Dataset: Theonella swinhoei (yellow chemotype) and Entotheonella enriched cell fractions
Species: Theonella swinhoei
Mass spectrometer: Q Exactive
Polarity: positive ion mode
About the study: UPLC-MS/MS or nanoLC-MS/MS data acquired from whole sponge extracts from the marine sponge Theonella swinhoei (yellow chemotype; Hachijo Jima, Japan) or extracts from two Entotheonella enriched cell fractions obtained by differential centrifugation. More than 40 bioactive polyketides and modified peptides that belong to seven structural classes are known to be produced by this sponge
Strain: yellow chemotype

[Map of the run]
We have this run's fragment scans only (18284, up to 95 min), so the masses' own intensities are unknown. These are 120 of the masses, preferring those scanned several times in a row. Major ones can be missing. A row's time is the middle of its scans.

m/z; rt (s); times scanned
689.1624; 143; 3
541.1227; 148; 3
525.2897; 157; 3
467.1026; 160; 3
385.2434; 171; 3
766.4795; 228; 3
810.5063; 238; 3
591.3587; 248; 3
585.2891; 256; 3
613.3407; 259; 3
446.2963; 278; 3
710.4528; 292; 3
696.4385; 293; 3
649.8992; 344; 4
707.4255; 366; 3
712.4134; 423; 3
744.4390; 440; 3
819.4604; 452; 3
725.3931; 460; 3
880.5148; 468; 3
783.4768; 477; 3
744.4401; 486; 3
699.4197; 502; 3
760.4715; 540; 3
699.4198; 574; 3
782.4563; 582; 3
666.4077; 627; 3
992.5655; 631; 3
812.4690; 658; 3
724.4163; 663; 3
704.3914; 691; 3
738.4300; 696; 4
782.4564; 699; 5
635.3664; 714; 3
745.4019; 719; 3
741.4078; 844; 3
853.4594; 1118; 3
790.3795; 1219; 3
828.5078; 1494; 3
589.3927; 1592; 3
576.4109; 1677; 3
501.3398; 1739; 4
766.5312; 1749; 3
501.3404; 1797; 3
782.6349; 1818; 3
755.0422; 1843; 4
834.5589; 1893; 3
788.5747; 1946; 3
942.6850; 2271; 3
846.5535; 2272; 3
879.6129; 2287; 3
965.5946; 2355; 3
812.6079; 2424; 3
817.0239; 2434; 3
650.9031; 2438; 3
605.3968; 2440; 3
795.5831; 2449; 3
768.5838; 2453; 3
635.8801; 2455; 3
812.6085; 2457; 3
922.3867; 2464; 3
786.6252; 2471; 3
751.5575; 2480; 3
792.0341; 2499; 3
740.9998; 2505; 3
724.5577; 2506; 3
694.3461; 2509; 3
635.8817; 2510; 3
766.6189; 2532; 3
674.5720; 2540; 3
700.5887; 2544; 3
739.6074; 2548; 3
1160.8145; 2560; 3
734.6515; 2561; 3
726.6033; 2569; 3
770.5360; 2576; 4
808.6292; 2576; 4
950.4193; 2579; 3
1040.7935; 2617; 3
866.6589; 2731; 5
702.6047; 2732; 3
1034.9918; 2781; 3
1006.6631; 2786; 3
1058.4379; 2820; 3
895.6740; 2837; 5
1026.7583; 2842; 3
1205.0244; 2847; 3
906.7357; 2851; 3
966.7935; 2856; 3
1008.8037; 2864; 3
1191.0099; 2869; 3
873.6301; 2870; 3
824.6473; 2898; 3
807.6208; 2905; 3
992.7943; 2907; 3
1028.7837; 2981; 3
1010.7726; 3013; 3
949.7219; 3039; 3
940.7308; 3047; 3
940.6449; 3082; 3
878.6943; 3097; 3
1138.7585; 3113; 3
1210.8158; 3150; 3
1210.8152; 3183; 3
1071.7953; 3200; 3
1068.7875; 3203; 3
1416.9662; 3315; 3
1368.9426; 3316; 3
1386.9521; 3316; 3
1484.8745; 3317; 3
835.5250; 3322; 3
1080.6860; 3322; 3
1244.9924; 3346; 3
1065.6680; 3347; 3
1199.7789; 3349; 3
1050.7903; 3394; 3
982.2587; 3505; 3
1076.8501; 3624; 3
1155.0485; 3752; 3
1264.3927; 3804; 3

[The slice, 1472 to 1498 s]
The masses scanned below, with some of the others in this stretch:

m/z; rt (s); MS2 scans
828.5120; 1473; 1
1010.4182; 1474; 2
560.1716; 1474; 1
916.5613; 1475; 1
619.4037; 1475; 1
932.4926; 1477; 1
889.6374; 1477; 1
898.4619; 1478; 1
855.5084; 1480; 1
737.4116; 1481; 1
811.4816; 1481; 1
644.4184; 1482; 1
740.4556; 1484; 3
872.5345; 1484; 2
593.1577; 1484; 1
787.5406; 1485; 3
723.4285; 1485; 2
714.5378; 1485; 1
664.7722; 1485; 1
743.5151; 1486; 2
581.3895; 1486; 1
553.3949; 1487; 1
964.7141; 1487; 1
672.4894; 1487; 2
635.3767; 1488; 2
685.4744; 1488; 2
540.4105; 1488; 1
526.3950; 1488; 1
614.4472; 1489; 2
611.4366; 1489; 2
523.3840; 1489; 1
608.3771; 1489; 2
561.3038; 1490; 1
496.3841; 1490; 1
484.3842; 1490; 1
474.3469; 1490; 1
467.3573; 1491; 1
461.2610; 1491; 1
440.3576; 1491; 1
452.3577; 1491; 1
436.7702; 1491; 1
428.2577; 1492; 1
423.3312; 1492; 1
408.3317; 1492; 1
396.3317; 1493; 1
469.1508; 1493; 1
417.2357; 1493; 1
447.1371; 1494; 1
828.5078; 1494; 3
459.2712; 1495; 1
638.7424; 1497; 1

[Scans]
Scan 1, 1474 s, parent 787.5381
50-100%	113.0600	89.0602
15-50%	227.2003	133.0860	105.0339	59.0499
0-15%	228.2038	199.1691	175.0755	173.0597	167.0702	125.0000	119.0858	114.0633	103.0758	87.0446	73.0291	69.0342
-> By mass alone: 89.0602 C4H9O2+, 87.0446 C4H7O2+, 73.0291 C3H5O2+, 59.0499 C3H7O+. Commonly read as 89.0602 (polyethylene glycol unit), though other structures fit.

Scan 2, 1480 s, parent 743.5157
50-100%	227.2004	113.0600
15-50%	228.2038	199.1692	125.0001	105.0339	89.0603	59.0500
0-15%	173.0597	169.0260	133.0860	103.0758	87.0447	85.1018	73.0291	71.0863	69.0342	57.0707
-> [M+H]+ of C37H74O14; a weak lead is CCCCCCCCCCCC(=O)OCCOCCOCCOCCOCCOCCOCCOCCOCCOCCOCCOCCOC or something close to it. Confidence 0.58.
Assigned peaks:
- 57.0707 = C4H9+
- 59.0500 = C3H7O+
- 69.0342 = C4H5O+
- 71.0863 = C5H11+
- 73.0291 = C3H5O2+
- 85.1018 = C6H13+
- 87.0447 = C4H7O2+
- 89.0603 = C4H9O2+
- 103.0758 = C5H11O2+
- 105.0339 = C7H5O+
- 113.0600 = C6H9O2+
- 199.1692 = C12H23O2+
- 227.2004 = C14H27O2+

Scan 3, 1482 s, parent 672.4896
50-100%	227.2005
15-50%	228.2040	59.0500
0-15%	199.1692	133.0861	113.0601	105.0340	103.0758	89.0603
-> Likely CCCCCCCCCCCC(=O)OCCOCCOCCOCCOCCOCCOCCOCCOCCOCCOC or a close isomer (C33H66O12, [M+NH4]+). Confidence 0.71.
Assigned peaks:
- 59.0500 = C3H7O+
- 89.0603 = C4H9O2+
- 103.0758 = C5H11O2+
- 199.1692 = C12H23O2+
- 227.2005 = C14H27O2+

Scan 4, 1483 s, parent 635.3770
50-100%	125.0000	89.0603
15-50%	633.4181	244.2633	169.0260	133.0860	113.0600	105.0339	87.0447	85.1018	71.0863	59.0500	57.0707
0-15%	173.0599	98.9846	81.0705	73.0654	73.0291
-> [M+K]+ of C30H60O11; a weak lead is CCCCCCCCCCCC(=O)OCCOCCOCCOCCOCCOCCOCCOCCOCCO or something close to it. Another ion of the same compound would help confirm this. Confidence 0.51.
Assigned peaks:
- 57.0707 = C4H9+
- 59.0500 = C3H7O+
- 71.0863 = C5H11+
- 73.0291 = C3H5O2+
- 73.0654 = C4H9O+
- 81.0705 = C6H9+
- 85.1018 = C6H13+
- 87.0447 = C4H7O2+
- 89.0603 = C4H9O2+
- 98.9846 = C2H4KO2+
- 105.0339 = C7H5O+
- 113.0600 = C6H9O2+
- 125.0000 = C4H6KO2+
- 169.0260 = C6H10KO3+

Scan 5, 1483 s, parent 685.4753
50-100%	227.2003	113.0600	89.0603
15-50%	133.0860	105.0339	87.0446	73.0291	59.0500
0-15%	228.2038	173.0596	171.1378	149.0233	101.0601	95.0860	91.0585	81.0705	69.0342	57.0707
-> Tentative composition C34H69O13+. Confidence 0.78.
Assigned peaks:
- 57.0707 = C4H9+
- 59.0500 = C3H7O+
- 69.0342 = C4H5O+
- 73.0291 = C3H5O2+
- 81.0705 = C6H9+
- 87.0446 = C4H7O2+
- 89.0603 = C4H9O2+
- 95.0860 = C7H11+
- 101.0601 = C5H9O2+
- 105.0339 = C7H5O+
- 113.0600 = C6H9O2+
- 171.1378 = C10H19O2+
- 227.2003 = C14H27O2+

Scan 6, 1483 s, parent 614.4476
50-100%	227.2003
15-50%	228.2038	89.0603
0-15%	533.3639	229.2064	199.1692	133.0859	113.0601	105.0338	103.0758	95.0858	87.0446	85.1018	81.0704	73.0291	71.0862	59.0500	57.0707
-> [M+NH4]+ of C30H60O11; a weak lead is CCCCCCCCCCCC(=O)OCCOCCOCCOCCOCCOCCOCCOCCOCCO or something close to it. Confidence 0.52.
Assigned peaks:
- 59.0500 = C3H7O+
- 73.0291 = C3H5O2+
- 87.0446 = C4H7O2+
- 89.0603 = C4H9O2+
- 103.0758 = C5H11O2+
- 105.0338 = C7H5O+
- 113.0601 = C6H9O2+
- 199.1692 = C12H23O2+
- 227.2003 = C14H27O2+
Ranked candidates for C30H60O11 [M+NH4]+:
- CCCCCCCCCCCC(=O)OCCOCCOCCOCCOCCOCCOCCOCCOCCO (0.36)
- not listed (0.64)

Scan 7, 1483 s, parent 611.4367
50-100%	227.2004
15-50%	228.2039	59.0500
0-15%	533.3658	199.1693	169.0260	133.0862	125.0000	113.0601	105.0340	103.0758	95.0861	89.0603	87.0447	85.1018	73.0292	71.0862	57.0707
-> [M+H]+ of C31H62O11; a weak lead is CCCCCCCCCCCC(=O)OCCOCCOCCOCCOCCOCCOCCOCCOCCOC or something close to it. Confidence 0.70.
Assigned peaks:
- 57.0707 = C4H9+
- 59.0500 = C3H7O+
- 89.0603 = C4H9O2+
- 103.0758 = C5H11O2+
- 113.0601 = C6H9O2+
- 199.1693 = C12H23O2+
- 227.2004 = C14H27O2+
- 533.3658 = C28H53O9+

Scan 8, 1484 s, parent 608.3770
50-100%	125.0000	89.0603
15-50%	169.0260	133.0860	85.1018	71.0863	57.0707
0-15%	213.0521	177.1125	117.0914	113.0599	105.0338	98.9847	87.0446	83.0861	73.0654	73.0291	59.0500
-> Composition C28H59KNO10+; not identified further. Another ion of the same compound would help confirm this. Confidence 0.91.
Assigned peaks:
- 57.0707 = C4H9+
- 59.0500 = C3H7O+
- 71.0863 = C5H11+
- 73.0654 = C4H9O+
- 83.0861 = C6H11+
- 85.1018 = C6H13+
- 87.0446 = C4H7O2+
- 89.0603 = C4H9O2+
- 98.9847 = C2H4KO2+
- 105.0338 = C7H5O+
- 113.0599 = C6H9O2+
- 125.0000 = C4H6KO2+
- 169.0260 = C6H10KO3+
- 213.0521 = C8H14KO4+

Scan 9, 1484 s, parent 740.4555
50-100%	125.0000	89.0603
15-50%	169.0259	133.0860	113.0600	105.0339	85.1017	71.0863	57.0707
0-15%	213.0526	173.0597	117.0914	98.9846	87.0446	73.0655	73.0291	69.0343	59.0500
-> By mass alone: 89.0603 C4H9O2+, 87.0446 C4H7O2+, 85.1017 C6H13+, 73.0291 C3H5O2+, 71.0863 C5H11+, 59.0500 C3H7O+, 57.0707 C4H9+. Commonly read as 89.0603 (polyethylene glycol unit), though other structures fit. Tentative formulas, best first: C37H67NNaO12+ 0.10.

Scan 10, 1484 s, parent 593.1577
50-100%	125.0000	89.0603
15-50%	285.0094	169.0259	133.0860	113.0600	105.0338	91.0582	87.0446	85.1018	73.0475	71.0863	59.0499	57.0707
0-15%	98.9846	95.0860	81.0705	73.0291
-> By mass alone: 89.0603 C4H9O2+, 87.0446 C4H7O2+, 85.1018 C6H13+, 81.0705 C6H9+, 73.0291 C3H5O2+, 71.0863 C5H11+, 59.0499 C3H7O+, 57.0707 C4H9+. Commonly read as 89.0603 (polyethylene glycol unit), though other structures fit.

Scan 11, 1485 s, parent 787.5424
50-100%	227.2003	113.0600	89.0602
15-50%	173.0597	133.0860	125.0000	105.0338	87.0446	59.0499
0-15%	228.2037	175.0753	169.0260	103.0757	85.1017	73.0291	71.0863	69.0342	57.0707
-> Tentative composition C39H79O15+. Another ion of the same compound would help confirm this. Confidence 0.74.
Assigned peaks:
- 57.0707 = C4H9+
- 59.0499 = C3H7O+
- 69.0342 = C4H5O+
- 71.0863 = C5H11+
- 73.0291 = C3H5O2+
- 85.1017 = C6H13+
- 87.0446 = C4H7O2+
- 89.0602 = C4H9O2+
- 103.0757 = C5H11O2+
- 105.0338 = C7H5O+
- 113.0600 = C6H9O2+
- 175.0753 = C11H11O2+
- 227.2003 = C14H27O2+

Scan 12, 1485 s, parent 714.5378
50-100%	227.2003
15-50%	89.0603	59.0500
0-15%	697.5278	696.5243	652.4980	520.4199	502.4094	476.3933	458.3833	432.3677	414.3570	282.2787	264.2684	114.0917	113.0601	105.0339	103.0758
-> By mass alone: 89.0603 C4H9O2+, 59.0500 C3H7O+. Commonly read as 89.0603 (polyethylene glycol unit), though other structures fit. Tentative formulas, best first: C43H72NO7+ 0.23.

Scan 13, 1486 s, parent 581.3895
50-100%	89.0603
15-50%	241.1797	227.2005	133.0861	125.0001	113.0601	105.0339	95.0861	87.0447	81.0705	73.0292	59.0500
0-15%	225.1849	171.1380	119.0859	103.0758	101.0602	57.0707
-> By mass alone: 89.0603 C4H9O2+, 87.0447 C4H7O2+, 81.0705 C6H9+, 73.0292 C3H5O2+, 59.0500 C3H7O+, 57.0707 C4H9+. Commonly read as 89.0603 (polyethylene glycol unit), though other structures fit. Tentative formulas, best first: C29H57O11+ 0.31.

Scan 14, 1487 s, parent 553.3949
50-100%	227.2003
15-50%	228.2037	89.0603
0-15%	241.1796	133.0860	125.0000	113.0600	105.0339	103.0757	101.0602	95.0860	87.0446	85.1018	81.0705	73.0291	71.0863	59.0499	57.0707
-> Tentative composition C28H57O10+. Confidence 0.80.
Assigned peaks:
- 57.0707 = C4H9+
- 59.0499 = C3H7O+
- 71.0863 = C5H11+
- 73.0291 = C3H5O2+
- 81.0705 = C6H9+
- 85.1018 = C6H13+
- 87.0446 = C4H7O2+
- 89.0603 = C4H9O2+
- 95.0860 = C7H11+
- 105.0339 = C7H5O+
- 113.0600 = C6H9O2+
- 227.2003 = C14H27O2+
- 241.1796 = C14H25O3+

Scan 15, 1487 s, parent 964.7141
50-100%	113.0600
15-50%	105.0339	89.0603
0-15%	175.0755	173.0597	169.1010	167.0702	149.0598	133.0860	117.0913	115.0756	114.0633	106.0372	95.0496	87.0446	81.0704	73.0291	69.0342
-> By mass alone: 89.0603 C4H9O2+, 87.0446 C4H7O2+, 73.0291 C3H5O2+. Commonly read as 89.0603 (polyethylene glycol unit), though other structures fit.

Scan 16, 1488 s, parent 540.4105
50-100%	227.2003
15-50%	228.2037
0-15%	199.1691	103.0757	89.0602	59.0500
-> Ion C27H58NO9+, likely [M+NH4]+ of C27H54O9; structure open. Confidence 0.93.
Assigned peaks:
- 59.0500 = C3H7O+
- 103.0757 = C5H11O2+
- 199.1691 = C12H23O2+
- 227.2003 = C14H27O2+
Ranked candidates for C27H54O9 [M+NH4]+:
- CCCCCCCCCCCC(=O)OCCOCCOCCOCCOCCOCCOCCOC (0.54)
- not listed (0.46)

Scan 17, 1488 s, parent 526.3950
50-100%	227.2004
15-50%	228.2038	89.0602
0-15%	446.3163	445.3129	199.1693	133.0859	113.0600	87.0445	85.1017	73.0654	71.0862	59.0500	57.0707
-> Ion C26H56NO9+, likely [M+NH4]+ of C26H52O9; structure open. Confidence 0.86.
Assigned peaks:
- 57.0707 = C4H9+
- 71.0862 = C5H11+
- 85.1017 = C6H13+
- 87.0445 = C4H7O2+
- 89.0602 = C4H9O2+
- 199.1693 = C12H23O2+
- 227.2004 = C14H27O2+
- 445.3129 = C24H45O7+
Ranked candidates for C26H52O9 [M+NH4]+:
- CCCCCCCCCCCC(=O)OCCOCCOCCOCCOCCOCCOCCO (0.55)
- not listed (0.45)

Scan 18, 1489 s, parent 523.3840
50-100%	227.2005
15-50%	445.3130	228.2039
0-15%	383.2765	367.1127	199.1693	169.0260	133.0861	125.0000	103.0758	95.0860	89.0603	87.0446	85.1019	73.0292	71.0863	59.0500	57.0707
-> [M+H]+ of C27H54O9; a weak lead is CCCCCCCCCCCC(=O)OCCOCCOCCOCCOCCOCCOCCOC or something close to it. Confidence 0.51.
Assigned peaks:
- 59.0500 = C3H7O+
- 89.0603 = C4H9O2+
- 103.0758 = C5H11O2+
- 199.1693 = C12H23O2+
- 227.2005 = C14H27O2+
- 445.3130 = C24H45O7+
Ranked candidates for C27H54O9 [M+H]+:
- CCCCCCCCCCCC(=O)OCCOCCOCCOCCOCCOCCOCCOC (0.39)
- not listed (0.61)

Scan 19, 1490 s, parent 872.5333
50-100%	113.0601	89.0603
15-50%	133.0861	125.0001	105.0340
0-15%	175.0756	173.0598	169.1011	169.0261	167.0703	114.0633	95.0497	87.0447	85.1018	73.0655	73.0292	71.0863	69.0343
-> By mass alone: 89.0603 C4H9O2+, 87.0447 C4H7O2+, 85.1018 C6H13+, 73.0292 C3H5O2+, 71.0863 C5H11+. Commonly read as 89.0603 (polyethylene glycol unit), though other structures fit.

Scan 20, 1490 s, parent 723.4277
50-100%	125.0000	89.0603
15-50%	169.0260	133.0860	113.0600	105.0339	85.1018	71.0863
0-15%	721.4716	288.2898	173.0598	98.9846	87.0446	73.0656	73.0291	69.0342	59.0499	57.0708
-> Tentative composition C34H68KO13+. Another ion of the same compound would help confirm this. Confidence 0.65.
Assigned peaks:
- 57.0708 = C4H9+
- 59.0499 = C3H7O+
- 69.0342 = C4H5O+
- 71.0863 = C5H11+
- 73.0291 = C3H5O2+
- 73.0656 = C4H9O+
- 85.1018 = C6H13+
- 87.0446 = C4H7O2+
- 89.0603 = C4H9O2+
- 98.9846 = C2H4KO2+
- 105.0339 = C7H5O+
- 113.0600 = C6H9O2+
- 125.0000 = C4H6KO2+
- 169.0260 = C6H10KO3+

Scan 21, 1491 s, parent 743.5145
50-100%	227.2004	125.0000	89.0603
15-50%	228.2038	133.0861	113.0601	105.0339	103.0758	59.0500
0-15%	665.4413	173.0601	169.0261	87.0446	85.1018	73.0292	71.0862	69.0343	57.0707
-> [M+H]+ of C37H74O14; a weak lead is CCCCCCCCCCCC(=O)OCCOCCOCCOCCOCCOCCOCCOCCOCCOCCOCCOCCOC or something close to it. Confidence 0.57.
Assigned peaks:
- 57.0707 = C4H9+
- 59.0500 = C3H7O+
- 69.0343 = C4H5O+
- 71.0862 = C5H11+
- 73.0292 = C3H5O2+
- 85.1018 = C6H13+
- 87.0446 = C4H7O2+
- 89.0603 = C4H9O2+
- 103.0758 = C5H11O2+
- 105.0339 = C7H5O+
- 113.0601 = C6H9O2+
- 227.2004 = C14H27O2+

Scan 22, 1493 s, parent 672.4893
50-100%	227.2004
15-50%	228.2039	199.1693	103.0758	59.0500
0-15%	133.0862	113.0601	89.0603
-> [M+NH4]+ of C33H66O12; a weak lead is CCCCCCCCCCCC(=O)OCCOCCOCCOCCOCCOCCOCCOCCOCCOCCOC or something close to it. Confidence 0.70.
Assigned peaks:
- 59.0500 = C3H7O+
- 89.0603 = C4H9O2+
- 103.0758 = C5H11O2+
- 199.1693 = C12H23O2+
- 227.2004 = C14H27O2+

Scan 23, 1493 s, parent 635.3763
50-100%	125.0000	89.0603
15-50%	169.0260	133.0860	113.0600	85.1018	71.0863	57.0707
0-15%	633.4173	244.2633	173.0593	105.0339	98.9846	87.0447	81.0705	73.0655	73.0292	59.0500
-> [M+K]+ of C30H60O11; a weak lead is CCCCCCCCCCCC(=O)OCCOCCOCCOCCOCCOCCOCCOCCOCCO or something close to it. Confidence 0.53. Likely class: Fatty Acyls. Another ion of the same compound would help confirm this.
Assigned peaks:
- 57.0707 = C4H9+
- 59.0500 = C3H7O+
- 71.0863 = C5H11+
- 73.0292 = C3H5O2+
- 73.0655 = C4H9O+
- 85.1018 = C6H13+
- 87.0447 = C4H7O2+
- 89.0603 = C4H9O2+
- 98.9846 = C2H4KO2+
- 105.0339 = C7H5O+
- 113.0600 = C6H9O2+
- 125.0000 = C4H6KO2+
- 169.0260 = C6H10KO3+

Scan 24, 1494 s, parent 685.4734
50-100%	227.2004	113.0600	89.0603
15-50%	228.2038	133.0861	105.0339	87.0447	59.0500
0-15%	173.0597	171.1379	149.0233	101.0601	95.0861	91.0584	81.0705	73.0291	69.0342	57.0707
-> Ion C34H69O13+, likely [M+H]+ of C34H68O13; structure open. Confidence 0.78.
Assigned peaks:
- 57.0707 = C4H9+
- 59.0500 = C3H7O+
- 69.0342 = C4H5O+
- 73.0291 = C3H5O2+
- 81.0705 = C6H9+
- 87.0447 = C4H7O2+
- 89.0603 = C4H9O2+
- 95.0861 = C7H11+
- 101.0601 = C5H9O2+
- 105.0339 = C7H5O+
- 113.0600 = C6H9O2+
- 171.1379 = C10H19O2+
- 227.2004 = C14H27O2+
Ranked candidates for C34H68O13 [M+H]+:
- CCCCCCCCCCCC(=O)OCCOCCOCCOCCOCCOCCOCCOCCOCCOCCOCCO (0.54)
- not listed (0.46)

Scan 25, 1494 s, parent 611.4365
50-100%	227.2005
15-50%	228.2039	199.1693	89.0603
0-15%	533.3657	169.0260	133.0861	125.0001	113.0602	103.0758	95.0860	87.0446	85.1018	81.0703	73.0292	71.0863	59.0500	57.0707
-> [M+H]+ of C31H62O11; a weak lead is CCCCCCCCCCCC(=O)OCCOCCOCCOCCOCCOCCOCCOCCOCCOC or something close to it. Confidence 0.68.
Assigned peaks:
- 57.0707 = C4H9+
- 59.0500 = C3H7O+
- 71.0863 = C5H11+
- 87.0446 = C4H7O2+
- 89.0603 = C4H9O2+
- 103.0758 = C5H11O2+
- 199.1693 = C12H23O2+
- 227.2005 = C14H27O2+
- 533.3657 = C28H53O9+

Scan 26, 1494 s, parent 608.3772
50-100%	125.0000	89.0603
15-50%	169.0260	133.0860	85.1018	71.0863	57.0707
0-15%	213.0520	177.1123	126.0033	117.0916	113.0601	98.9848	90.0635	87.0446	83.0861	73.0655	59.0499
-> Composition C28H59KNO10+; not identified further. Another ion of the same compound would help confirm this. Confidence 0.92.
Assigned peaks:
- 57.0707 = C4H9+
- 59.0499 = C3H7O+
- 71.0863 = C5H11+
- 73.0655 = C4H9O+
- 83.0861 = C6H11+
- 85.1018 = C6H13+
- 87.0446 = C4H7O2+
- 89.0603 = C4H9O2+
- 98.9848 = C2H4KO2+
- 113.0601 = C6H9O2+
- 125.0000 = C4H6KO2+
- 169.0260 = C6H10KO3+
- 213.0520 = C8H14KO4+

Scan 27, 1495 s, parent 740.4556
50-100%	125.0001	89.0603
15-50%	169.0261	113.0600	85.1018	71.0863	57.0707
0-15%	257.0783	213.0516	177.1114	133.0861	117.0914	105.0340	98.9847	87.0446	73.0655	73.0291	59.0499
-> By mass alone: 89.0603 C4H9O2+, 87.0446 C4H7O2+, 85.1018 C6H13+, 71.0863 C5H11+, 57.0707 C4H9+. Commonly read as 89.0603 (polyethylene glycol unit), though other structures fit. Tentative formulas, best first: C37H67NNaO12+ 0.08.

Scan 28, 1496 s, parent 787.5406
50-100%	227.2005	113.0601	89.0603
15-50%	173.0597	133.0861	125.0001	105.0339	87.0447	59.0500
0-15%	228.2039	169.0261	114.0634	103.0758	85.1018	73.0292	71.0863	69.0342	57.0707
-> Tentative composition C39H79O15+. Another ion of the same compound would help confirm this. Confidence 0.75.
Assigned peaks:
- 57.0707 = C4H9+
- 59.0500 = C3H7O+
- 69.0342 = C4H5O+
- 71.0863 = C5H11+
- 73.0292 = C3H5O2+
- 85.1018 = C6H13+
- 87.0447 = C4H7O2+
- 89.0603 = C4H9O2+
- 103.0758 = C5H11O2+
- 105.0339 = C7H5O+
- 113.0601 = C6H9O2+
- 227.2005 = C14H27O2+

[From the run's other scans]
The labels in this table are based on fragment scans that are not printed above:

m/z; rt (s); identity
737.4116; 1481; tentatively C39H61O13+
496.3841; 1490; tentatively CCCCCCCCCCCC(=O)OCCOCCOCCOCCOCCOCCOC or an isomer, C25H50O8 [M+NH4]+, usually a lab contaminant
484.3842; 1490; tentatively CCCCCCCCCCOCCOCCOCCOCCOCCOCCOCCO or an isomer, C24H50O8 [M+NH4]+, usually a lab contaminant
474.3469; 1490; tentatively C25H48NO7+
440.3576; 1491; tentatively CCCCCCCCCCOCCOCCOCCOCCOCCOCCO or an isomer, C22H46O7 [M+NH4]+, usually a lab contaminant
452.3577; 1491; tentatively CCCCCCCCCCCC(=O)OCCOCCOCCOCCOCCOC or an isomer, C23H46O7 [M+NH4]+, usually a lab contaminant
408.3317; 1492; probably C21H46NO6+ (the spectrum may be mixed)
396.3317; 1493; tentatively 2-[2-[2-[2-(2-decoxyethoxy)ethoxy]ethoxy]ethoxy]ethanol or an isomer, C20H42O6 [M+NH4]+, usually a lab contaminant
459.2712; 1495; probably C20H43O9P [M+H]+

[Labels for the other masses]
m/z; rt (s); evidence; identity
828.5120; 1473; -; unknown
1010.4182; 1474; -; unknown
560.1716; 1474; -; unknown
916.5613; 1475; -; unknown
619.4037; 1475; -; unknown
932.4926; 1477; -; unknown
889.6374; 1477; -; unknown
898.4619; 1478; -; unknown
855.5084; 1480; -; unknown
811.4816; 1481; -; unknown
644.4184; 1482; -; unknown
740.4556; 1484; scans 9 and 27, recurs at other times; unknown (perhaps background, or a peak's tail)
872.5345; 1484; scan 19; unknown
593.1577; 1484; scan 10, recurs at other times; unknown (perhaps background, or a peak's tail)
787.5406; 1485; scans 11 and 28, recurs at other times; tentatively C39H79O15+ (perhaps background, or a peak's tail)
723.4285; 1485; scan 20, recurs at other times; tentatively C34H68KO13+ (perhaps background, or a peak's tail)
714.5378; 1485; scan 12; unknown
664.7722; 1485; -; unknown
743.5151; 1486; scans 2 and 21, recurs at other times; tentatively CCCCCCCCCCCC(=O)OCCOCCOCCOCCOCCOCCOCCOCCOCCOCCOCCOCCOC or an isomer, C37H74O14 [M+H]+, usually a lab contaminant (perhaps background, or a peak's tail)
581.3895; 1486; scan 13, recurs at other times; unknown (perhaps background, or a peak's tail)
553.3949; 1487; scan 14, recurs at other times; tentatively C28H57O10+ (perhaps background, or a peak's tail)
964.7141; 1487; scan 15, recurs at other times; unknown (perhaps background, or a peak's tail)
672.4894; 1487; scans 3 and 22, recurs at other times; likely CCCCCCCCCCCC(=O)OCCOCCOCCOCCOCCOCCOCCOCCOCCOCCOC or an isomer, C33H66O12 [M+NH4]+, usually a lab contaminant (perhaps background, or a peak's tail)
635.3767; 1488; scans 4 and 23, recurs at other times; tentatively CCCCCCCCCCCC(=O)OCCOCCOCCOCCOCCOCCOCCOCCOCCO or an isomer, C30H60O11 [M+K]+, usually a lab contaminant (perhaps background, or a peak's tail)
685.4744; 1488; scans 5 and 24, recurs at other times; probably C34H68O13 [M+H]+ (perhaps background, or a peak's tail)
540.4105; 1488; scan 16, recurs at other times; probably C27H54O9 [M+NH4]+ (perhaps background, or a peak's tail)
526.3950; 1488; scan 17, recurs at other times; probably C26H52O9 [M+NH4]+ (perhaps background, or a peak's tail)
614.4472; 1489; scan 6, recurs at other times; tentatively CCCCCCCCCCCC(=O)OCCOCCOCCOCCOCCOCCOCCOCCOCCO or an isomer, C30H60O11 [M+NH4]+, usually a lab contaminant (perhaps background, or a peak's tail)
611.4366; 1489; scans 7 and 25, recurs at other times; tentatively CCCCCCCCCCCC(=O)OCCOCCOCCOCCOCCOCCOCCOCCOCCOC or an isomer, C31H62O11 [M+H]+, usually a lab contaminant (perhaps background, or a peak's tail)
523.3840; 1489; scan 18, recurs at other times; tentatively CCCCCCCCCCCC(=O)OCCOCCOCCOCCOCCOCCOCCOC or an isomer, C27H54O9 [M+H]+, usually a lab contaminant (perhaps background, or a peak's tail)
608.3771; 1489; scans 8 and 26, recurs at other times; probably C28H59KNO10+ (perhaps background, or a peak's tail)
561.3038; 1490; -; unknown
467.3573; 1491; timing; probably [M+H]+ of the molecule that gives 484.3842 (tentatively CCCCCCCCCCOCCOCCOCCOCCOCCOCCOCCO or an isomer), usually a lab contaminant
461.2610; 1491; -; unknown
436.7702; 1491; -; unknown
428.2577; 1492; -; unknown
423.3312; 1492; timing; probably [M+H]+ of the molecule that gives 440.3576 (tentatively CCCCCCCCCCOCCOCCOCCOCCOCCOCCO or an isomer), usually a lab contaminant
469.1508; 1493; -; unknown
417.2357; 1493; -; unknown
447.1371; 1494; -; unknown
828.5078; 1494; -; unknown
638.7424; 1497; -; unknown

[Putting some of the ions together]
- At 1490 s, 2 masses probably come from one molecule, tentatively CCCCCCCCCCOCCOCCOCCOCCOCCOCCOCCO or an isomer (C24H50O8), usually a lab contaminant: 484.3842 [M+NH4]+ and 467.3573 [M+H]+.
- At 1491 s, 2 masses probably come from one molecule, tentatively CCCCCCCCCCOCCOCCOCCOCCOCCOCCO or an isomer (C22H46O7), usually a lab contaminant: 440.3576 [M+NH4]+ and 423.3312 [M+H]+.